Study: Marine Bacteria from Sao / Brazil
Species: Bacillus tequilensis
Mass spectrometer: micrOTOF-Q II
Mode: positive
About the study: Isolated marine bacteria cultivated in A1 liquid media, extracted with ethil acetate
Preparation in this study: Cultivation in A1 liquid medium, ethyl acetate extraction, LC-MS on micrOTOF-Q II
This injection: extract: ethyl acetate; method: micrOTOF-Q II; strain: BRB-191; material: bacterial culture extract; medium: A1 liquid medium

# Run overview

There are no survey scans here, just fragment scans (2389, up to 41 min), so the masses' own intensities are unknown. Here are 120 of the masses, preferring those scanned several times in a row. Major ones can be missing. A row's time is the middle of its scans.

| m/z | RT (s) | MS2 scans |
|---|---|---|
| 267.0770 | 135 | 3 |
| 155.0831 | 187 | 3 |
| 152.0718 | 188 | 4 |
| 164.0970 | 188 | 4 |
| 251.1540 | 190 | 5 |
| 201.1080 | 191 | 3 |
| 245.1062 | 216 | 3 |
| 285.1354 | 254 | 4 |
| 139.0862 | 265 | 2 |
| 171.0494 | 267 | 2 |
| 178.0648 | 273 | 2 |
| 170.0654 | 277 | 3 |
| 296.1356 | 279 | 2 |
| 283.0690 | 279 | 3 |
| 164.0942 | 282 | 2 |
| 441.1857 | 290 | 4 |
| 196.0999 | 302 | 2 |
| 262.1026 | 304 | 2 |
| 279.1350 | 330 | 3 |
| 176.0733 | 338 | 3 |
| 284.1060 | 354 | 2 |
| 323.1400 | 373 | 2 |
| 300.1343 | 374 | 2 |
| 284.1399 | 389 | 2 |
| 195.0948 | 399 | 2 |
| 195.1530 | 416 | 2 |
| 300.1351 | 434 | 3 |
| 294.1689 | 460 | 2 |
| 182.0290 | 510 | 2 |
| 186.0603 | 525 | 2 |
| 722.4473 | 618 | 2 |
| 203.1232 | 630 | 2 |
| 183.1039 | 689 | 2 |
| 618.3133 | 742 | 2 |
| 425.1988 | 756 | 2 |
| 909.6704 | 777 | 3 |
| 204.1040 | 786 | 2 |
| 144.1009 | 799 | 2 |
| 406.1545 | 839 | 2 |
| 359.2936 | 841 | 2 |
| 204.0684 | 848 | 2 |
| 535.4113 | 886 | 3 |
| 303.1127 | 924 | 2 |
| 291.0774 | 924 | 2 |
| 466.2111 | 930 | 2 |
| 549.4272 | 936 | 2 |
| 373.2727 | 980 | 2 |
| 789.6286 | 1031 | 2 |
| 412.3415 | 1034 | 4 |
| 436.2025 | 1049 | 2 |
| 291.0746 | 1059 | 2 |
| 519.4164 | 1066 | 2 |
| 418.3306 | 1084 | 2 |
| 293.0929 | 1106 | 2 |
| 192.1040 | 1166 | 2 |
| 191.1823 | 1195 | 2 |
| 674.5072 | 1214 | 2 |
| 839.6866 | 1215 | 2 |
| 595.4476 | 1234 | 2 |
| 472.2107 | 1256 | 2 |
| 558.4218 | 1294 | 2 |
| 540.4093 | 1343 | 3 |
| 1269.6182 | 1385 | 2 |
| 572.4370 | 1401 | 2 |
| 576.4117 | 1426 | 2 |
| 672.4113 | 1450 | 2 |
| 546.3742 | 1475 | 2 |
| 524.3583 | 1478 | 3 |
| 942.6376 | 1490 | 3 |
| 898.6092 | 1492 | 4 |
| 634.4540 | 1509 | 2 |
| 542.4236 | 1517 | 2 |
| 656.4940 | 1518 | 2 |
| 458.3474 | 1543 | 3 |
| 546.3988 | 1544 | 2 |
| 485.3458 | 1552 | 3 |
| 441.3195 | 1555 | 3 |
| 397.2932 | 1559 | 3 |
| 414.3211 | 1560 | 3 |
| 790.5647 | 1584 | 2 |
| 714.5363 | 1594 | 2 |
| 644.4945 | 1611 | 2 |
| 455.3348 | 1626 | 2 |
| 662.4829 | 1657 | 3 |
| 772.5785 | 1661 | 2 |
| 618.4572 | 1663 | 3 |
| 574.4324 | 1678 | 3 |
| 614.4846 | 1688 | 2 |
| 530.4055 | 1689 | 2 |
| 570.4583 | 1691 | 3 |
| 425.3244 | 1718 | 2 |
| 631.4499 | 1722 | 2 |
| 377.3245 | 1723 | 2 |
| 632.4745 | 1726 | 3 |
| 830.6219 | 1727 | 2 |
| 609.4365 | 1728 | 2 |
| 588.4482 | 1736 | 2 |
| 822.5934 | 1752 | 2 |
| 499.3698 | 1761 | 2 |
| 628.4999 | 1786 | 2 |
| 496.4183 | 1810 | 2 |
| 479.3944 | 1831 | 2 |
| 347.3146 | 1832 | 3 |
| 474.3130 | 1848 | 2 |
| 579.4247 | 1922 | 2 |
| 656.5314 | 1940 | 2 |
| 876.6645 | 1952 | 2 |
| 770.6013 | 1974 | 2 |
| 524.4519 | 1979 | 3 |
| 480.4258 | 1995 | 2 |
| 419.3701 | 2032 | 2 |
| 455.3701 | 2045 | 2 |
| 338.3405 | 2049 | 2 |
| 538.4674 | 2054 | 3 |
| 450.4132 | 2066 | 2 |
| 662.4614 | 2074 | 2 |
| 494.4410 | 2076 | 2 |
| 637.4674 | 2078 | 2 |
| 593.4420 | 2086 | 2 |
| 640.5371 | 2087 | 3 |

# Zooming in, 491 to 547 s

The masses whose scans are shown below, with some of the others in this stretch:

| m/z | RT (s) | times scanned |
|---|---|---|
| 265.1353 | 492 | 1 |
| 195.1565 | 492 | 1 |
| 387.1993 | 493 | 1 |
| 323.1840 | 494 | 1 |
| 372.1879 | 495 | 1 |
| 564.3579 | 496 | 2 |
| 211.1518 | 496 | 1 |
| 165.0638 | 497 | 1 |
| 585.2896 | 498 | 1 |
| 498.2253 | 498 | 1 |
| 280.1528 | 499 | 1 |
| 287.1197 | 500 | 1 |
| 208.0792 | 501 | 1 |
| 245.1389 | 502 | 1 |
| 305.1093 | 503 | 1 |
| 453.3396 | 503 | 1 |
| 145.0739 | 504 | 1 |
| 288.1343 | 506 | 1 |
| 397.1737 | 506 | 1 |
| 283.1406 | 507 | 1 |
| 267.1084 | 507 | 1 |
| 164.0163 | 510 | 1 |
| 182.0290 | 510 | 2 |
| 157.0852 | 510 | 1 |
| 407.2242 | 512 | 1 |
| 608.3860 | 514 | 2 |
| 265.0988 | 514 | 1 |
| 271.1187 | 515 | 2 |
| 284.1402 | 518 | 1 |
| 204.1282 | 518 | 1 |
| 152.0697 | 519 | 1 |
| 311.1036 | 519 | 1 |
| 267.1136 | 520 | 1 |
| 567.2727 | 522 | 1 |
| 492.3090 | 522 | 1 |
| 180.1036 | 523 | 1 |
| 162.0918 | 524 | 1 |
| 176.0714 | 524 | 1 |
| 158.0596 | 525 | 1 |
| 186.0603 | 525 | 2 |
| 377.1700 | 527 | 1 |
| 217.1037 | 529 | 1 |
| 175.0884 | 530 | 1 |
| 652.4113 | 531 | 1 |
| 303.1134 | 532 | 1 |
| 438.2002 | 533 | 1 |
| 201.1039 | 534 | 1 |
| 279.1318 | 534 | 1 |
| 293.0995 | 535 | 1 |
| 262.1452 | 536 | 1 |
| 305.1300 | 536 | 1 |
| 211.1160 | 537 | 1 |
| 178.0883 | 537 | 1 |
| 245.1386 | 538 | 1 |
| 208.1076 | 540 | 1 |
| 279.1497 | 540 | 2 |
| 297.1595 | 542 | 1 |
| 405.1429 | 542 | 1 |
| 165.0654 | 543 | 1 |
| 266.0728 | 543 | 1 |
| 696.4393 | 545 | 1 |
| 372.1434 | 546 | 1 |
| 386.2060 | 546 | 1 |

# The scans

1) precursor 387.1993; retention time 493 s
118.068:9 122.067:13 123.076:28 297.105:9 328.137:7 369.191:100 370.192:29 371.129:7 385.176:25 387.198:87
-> Candidate ion formulas, none certain: C18H28N4NaO4+, score 0.09. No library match.

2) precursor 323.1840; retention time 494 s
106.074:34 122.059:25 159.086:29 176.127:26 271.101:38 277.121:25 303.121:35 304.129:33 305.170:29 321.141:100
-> Neutral losses: H2O to 305.170. Formula: undetermined. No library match.

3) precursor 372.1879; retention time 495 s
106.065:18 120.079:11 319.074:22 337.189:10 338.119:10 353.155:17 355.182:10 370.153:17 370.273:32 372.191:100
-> By mass alone: 106.065 C7H8N+. Formula: undetermined. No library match.

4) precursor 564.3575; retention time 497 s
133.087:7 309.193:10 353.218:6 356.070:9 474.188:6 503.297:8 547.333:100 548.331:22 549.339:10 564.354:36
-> Candidate ion formulas, none certain: C37H46N3O2+, score 0.18. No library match.

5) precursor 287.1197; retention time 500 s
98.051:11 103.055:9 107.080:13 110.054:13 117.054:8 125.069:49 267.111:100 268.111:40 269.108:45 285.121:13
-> Neutral losses: H2O to 269.108, HF to 267.111. By mass alone: 117.054 C5H9O3+, 107.080 C3H11N2O2+. Formula: undetermined. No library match.

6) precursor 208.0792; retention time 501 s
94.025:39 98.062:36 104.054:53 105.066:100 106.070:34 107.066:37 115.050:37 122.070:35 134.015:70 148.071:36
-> Formula: undetermined. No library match.

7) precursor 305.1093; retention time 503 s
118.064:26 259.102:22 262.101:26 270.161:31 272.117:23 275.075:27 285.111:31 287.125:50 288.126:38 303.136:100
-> Neutral losses: HNCO to 262.101, CH2O2 to 259.102. Formula: undetermined. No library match.

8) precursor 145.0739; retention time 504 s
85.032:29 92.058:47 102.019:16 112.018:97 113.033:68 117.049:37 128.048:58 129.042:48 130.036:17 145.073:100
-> By mass alone: 102.019 C3H4NO3+. Formula: undetermined. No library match.

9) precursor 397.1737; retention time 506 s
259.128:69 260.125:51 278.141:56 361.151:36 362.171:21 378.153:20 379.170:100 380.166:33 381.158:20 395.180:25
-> Neutral losses: 2 H2O to 361.151. Formula: undetermined. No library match.

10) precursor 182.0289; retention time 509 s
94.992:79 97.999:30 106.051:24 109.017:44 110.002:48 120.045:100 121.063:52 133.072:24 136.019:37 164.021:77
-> Formula: undetermined. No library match.

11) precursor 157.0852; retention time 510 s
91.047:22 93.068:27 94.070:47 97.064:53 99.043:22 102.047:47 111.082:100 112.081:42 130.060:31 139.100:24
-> Neutral losses: C2H4O2 to 97.064, CH2O2 + H2O to 93.068. Formula: undetermined. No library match.

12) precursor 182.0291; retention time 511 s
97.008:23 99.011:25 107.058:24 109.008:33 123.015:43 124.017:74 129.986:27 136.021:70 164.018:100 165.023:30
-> Neutral losses: H2O to 164.018. Formula: undetermined. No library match.

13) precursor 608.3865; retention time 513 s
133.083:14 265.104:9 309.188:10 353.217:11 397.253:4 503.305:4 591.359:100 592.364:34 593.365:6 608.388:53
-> Likely HO-PEG13-OH, OCCOCCOCCOCCOCCOCCOCCOCCOCCOCCOCCOCCOCCO (C26H54O14, [M+NH4]+). Confidence 0.72.
Structure candidates for C26H54O14 [M+NH4]+, most likely first:
  HO-PEG13-OH, OCCOCCOCCOCCOCCOCCOCCOCCOCCOCCOCCOCCOCCO, p=0.72
  none of these, p=0.28
Peak formulas, by exact mass:
  m/z 265.104 C14H17O5+
  m/z 309.188 C14H29O7+ from *CCOCCOCCOCCOCCOCCOCCO
  m/z 503.305 C22H47O12+ from *OCCOCCOCCOCCOCCOCCOCCOCCOCCOCCOCCO
  m/z 591.359 C26H55O14+
  m/z 608.388 C26H58NO14+ precursor

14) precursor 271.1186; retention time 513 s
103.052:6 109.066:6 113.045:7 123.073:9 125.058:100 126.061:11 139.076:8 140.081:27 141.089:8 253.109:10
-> Neutral losses: H2O to 253.109, C6H10O4 to 125.058. Candidate ion formulas, none certain: C14H15N4O2+, score 0.50. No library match.

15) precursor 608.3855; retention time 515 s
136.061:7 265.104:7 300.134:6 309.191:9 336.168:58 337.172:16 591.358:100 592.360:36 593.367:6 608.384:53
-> Tentative composition C26H58NO14+. A better scan would help confirm this.

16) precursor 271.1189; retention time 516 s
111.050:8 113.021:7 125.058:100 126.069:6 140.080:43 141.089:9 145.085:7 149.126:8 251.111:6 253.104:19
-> Neutral losses: C6H10O4 to 125.058. Candidate ion formulas, none certain: C14H15N4O2+, score 0.39. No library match.

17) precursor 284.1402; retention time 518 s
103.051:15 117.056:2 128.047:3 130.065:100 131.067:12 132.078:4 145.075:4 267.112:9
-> C16H17N3O2, seen as [M+H]+. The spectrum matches cyclo(L-Trp-L-Pro), c12ccccc1c(CC1NC(=O)C3CCCN3C1=O)c[nH]2 (MSI level 2).
Peak formulas, by exact mass:
  m/z 130.065 C9H8N+ indolylmethyl (quinolinium)

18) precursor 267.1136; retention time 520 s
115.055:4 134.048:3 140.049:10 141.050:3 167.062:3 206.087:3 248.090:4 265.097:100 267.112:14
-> Appears at about the same time as scan 17, and the two masses fit one molecule, C16H17N3O2, as [M+H]+ there and [M+H-NH3]+ here. The ion is then C16H15N2O2+.

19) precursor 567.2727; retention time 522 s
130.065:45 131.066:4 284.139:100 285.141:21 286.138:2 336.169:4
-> Appears at about the same time as scan 17, and the two masses fit one molecule, C16H17N3O2, as [M+H]+ there and [2M+H]+ here. The ion is then C32H35N6O4+.
Peak formulas, by exact mass:
  m/z 130.065 C9H8N+

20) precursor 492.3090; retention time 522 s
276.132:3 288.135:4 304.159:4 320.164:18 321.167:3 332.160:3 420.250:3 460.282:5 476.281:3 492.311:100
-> Neutral losses: CH4O to 460.282. Formula: undetermined. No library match.

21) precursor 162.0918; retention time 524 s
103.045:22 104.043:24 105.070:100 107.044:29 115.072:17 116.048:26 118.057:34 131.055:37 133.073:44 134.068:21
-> Neutral losses: C2H6O to 116.048. By mass alone: 105.070 C8H9+. Formula: undetermined. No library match.

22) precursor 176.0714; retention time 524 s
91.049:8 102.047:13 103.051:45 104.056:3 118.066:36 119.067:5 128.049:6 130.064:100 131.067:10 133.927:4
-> C10H10NO2+; most likely C10H9NO2 as [M+H]+. No structure assigned. A better scan would help confirm this. Confidence 0.88.
Peak formulas, by exact mass:
  m/z 128.049 C9H6N+
  m/z 130.064 C9H8N+

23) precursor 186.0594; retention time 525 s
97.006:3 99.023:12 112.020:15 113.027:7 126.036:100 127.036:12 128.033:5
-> C8H12NO2S+; most likely C8H11NO2S as [M+H]+. No structure assigned. Confidence 0.85.
Structure candidates for C8H11NO2S [M+H]+, most likely first:
  CC(=O)OCCc1scnc1C, p=0.49
  none of these, p=0.51
Peak formulas, by exact mass:
  m/z 112.020 C5H6NS+
  m/z 126.036 C6H8NS+

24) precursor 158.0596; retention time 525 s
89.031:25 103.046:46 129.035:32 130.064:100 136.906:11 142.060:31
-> Tentative composition C10H8NO+. This ion alone may not settle the call.

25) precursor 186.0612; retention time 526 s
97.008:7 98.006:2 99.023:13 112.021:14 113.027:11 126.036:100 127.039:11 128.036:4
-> C8H12NO2S+; most likely C8H11NO2S as [M+H]+. No structure assigned. Confidence 0.85.
Structure candidates for C8H11NO2S [M+H]+, most likely first:
  CC(=O)OCCc1scnc1C, p=0.49
  none of these, p=0.51
Peak formulas, by exact mass:
  m/z 112.021 C5H6NS+
  m/z 126.036 C6H8NS+

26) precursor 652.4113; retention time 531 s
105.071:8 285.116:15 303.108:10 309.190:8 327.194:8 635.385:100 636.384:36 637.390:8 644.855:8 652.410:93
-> Neutral losses: NH3 to 635.385. Candidate ion formulas, none certain: C41H54N3O4+, score 0.30; C34H58N3O9+, score 0.16; C32H63NO10P+, score 0.10. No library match.

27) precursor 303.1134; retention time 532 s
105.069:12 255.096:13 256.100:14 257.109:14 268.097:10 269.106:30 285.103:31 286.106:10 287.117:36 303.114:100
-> Tentative composition C19H15N2O2+.

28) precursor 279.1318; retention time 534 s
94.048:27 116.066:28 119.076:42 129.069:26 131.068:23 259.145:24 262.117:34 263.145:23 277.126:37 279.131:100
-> Formula: undetermined. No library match.

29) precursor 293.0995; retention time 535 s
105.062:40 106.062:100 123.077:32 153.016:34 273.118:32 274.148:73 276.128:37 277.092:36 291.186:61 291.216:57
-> Formula: undetermined. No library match.

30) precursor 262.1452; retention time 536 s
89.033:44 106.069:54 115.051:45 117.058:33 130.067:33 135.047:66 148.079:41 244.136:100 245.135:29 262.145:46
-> Candidate ion formulas, none certain: C12H24NO3S+, score 0.68. If right, neutral C12H23NO3S, [M+H]+. Assuming C12H24NO3S+: peaks explained: 244.136 C12H22NO2S+, 148.079 C6H14NOS+, 135.047 C5H11O2S+, 130.067 C6H12NS+, 106.069 C4H12NS+. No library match.

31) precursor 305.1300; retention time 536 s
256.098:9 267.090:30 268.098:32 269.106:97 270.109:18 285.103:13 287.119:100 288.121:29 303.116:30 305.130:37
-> Tentative composition C19H17N2O2+. Confidence 0.58.
Peak formulas, by exact mass:
  m/z 269.106 C19H13N2+
  m/z 287.119 C19H15N2O+
  m/z 305.130 C19H17N2O2+ precursor

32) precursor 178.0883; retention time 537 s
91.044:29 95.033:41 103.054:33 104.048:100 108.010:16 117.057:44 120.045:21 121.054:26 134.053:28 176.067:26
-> By mass alone: 103.054 C8H7+. Formula: undetermined. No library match.

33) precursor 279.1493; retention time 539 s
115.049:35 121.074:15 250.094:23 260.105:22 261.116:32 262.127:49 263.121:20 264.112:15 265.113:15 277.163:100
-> Tentative composition C18H19N2O+. This ion alone may not settle the call.

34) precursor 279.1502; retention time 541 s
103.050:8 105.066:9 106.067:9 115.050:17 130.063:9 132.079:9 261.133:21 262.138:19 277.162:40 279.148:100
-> Composition C18H19N2O+; not identified further. This ion alone may not settle the call.

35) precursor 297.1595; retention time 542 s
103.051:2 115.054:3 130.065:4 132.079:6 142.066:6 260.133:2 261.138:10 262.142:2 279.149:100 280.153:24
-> C18H21N2O2+; most likely C18H20N2O2 as [M+H]+. No structure assigned. Confidence 0.72.
Peak formulas, by exact mass:
  m/z 132.079 C9H10N+
  m/z 142.066 C10H8N+
  m/z 261.138 C18H17N2+
  m/z 279.149 C18H19N2O+

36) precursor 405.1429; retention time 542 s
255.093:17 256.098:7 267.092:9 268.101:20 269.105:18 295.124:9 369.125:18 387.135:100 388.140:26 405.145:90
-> Candidate ion formulas, none certain: C23H21N2O5+, score 0.54; C20H22FN2O6+, score 0.20. Assuming C23H21N2O5+: fragment formulas: 387.135 C23H19N2O4+, 369.125 C23H17N2O3+, 295.124 C21H15N2+, 269.105 C19H13N2+, 267.092 C19H11N2+, 255.093 C18H11N2+. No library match.

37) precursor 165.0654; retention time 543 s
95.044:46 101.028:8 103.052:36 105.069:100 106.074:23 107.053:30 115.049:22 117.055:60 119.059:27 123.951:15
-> Tentative composition C8H9N2O2+.

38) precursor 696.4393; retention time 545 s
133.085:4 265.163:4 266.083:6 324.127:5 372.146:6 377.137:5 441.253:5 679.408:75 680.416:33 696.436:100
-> [M+NH4]+ of C30H62O16; best candidate, uncertain: HO-PEG15-OH, OCCOCCOCCOCCOCCOCCOCCOCCOCCOCCOCCOCCOCCOCCOCCO. Confidence 0.53.
Structure candidates for C30H62O16 [M+NH4]+, most likely first:
  HO-PEG15-OH, OCCOCCOCCOCCOCCOCCOCCOCCOCCOCCOCCOCCOCCOCCOCCO, p=0.53
  none of these, p=0.47
Peak formulas, by exact mass:
  m/z 133.085 C6H13O3+
  m/z 265.163 C12H25O6+
  m/z 266.083 C9H16NO8+
  m/z 324.127 C12H22NO9+
  m/z 679.408 C30H63O16+
  m/z 696.436 C30H66NO16+ precursor

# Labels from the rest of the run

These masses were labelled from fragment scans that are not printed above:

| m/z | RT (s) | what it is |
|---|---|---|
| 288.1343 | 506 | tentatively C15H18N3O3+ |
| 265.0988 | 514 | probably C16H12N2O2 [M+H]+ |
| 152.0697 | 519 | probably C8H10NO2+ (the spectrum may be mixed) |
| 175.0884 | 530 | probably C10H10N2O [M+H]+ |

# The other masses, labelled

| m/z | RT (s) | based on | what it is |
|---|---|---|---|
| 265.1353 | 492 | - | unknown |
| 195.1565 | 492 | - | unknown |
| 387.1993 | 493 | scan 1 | unknown |
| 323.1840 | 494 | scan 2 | unknown |
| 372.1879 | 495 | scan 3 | unknown |
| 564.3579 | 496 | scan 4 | unknown |
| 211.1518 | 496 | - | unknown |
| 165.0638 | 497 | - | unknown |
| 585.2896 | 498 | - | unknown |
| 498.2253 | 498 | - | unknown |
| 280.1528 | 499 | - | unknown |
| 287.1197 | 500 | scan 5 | unknown |
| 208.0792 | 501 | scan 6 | unknown |
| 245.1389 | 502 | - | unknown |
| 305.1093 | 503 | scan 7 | unknown |
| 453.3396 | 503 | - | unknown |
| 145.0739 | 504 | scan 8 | unknown |
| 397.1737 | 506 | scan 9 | unknown |
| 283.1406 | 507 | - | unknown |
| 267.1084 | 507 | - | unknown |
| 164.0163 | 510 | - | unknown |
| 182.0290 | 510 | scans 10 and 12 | unknown |
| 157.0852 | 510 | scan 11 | unknown |
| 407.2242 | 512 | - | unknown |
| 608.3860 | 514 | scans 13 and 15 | likely HO-PEG13-OH, C26H54O14 [M+NH4]+, usually a lab contaminant |
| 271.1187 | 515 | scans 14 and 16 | unknown |
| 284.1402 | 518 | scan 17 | putatively cyclo(L-Trp-L-Pro), C16H17N3O2 [M+H]+ |
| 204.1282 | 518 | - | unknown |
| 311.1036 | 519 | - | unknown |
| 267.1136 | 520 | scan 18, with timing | probably [M+H-NH3]+ of the molecule that gives 284.1402 (putatively cyclo(L-Trp-L-Pro)) |
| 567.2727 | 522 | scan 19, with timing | probably [2M+H]+ of the molecule that gives 284.1402 (putatively cyclo(L-Trp-L-Pro)) |
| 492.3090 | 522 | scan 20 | unknown |
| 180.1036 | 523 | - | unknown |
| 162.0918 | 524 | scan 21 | unknown |
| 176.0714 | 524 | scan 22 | probably C10H9NO2 [M+H]+ |
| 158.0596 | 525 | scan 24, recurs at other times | tentatively C10H8NO+ (perhaps background, or a peak's tail) |
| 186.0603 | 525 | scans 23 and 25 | probably C8H11NO2S [M+H]+ |
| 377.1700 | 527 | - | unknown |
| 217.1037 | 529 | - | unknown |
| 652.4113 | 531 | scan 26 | unknown |
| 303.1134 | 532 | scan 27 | tentatively C19H15N2O2+ |
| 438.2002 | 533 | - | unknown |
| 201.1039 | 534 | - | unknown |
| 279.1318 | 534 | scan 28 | unknown |
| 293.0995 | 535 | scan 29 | unknown |
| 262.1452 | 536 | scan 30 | unknown |
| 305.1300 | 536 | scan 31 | tentatively C19H17N2O2+ |
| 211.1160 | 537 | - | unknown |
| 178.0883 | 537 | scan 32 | unknown |
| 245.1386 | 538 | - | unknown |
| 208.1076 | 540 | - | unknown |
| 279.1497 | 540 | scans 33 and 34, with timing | probably [M+H-H2O]+ of the molecule that gives 297.1595 (C18H20N2O2) |
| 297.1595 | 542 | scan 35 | probably C18H20N2O2 [M+H]+ |
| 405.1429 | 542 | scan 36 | unknown |
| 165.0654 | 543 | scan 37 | tentatively C8H9N2O2+ |
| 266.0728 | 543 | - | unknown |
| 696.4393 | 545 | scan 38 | tentatively HO-PEG15-OH, C30H62O16 [M+NH4]+, usually a lab contaminant |
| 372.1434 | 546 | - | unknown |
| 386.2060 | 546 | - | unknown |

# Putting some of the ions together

- At 518 s, 3 masses probably come from one molecule, putatively cyclo(L-Trp-L-Pro) (C16H17N3O2): 284.1402 [M+H]+, 567.2727 [2M+H]+ and 267.1136 [M+H-NH3]+.
- At 542 s, 2 masses probably come from one molecule, C18H20N2O2: 297.1595 [M+H]+ and 279.1497 [M+H-H2O]+.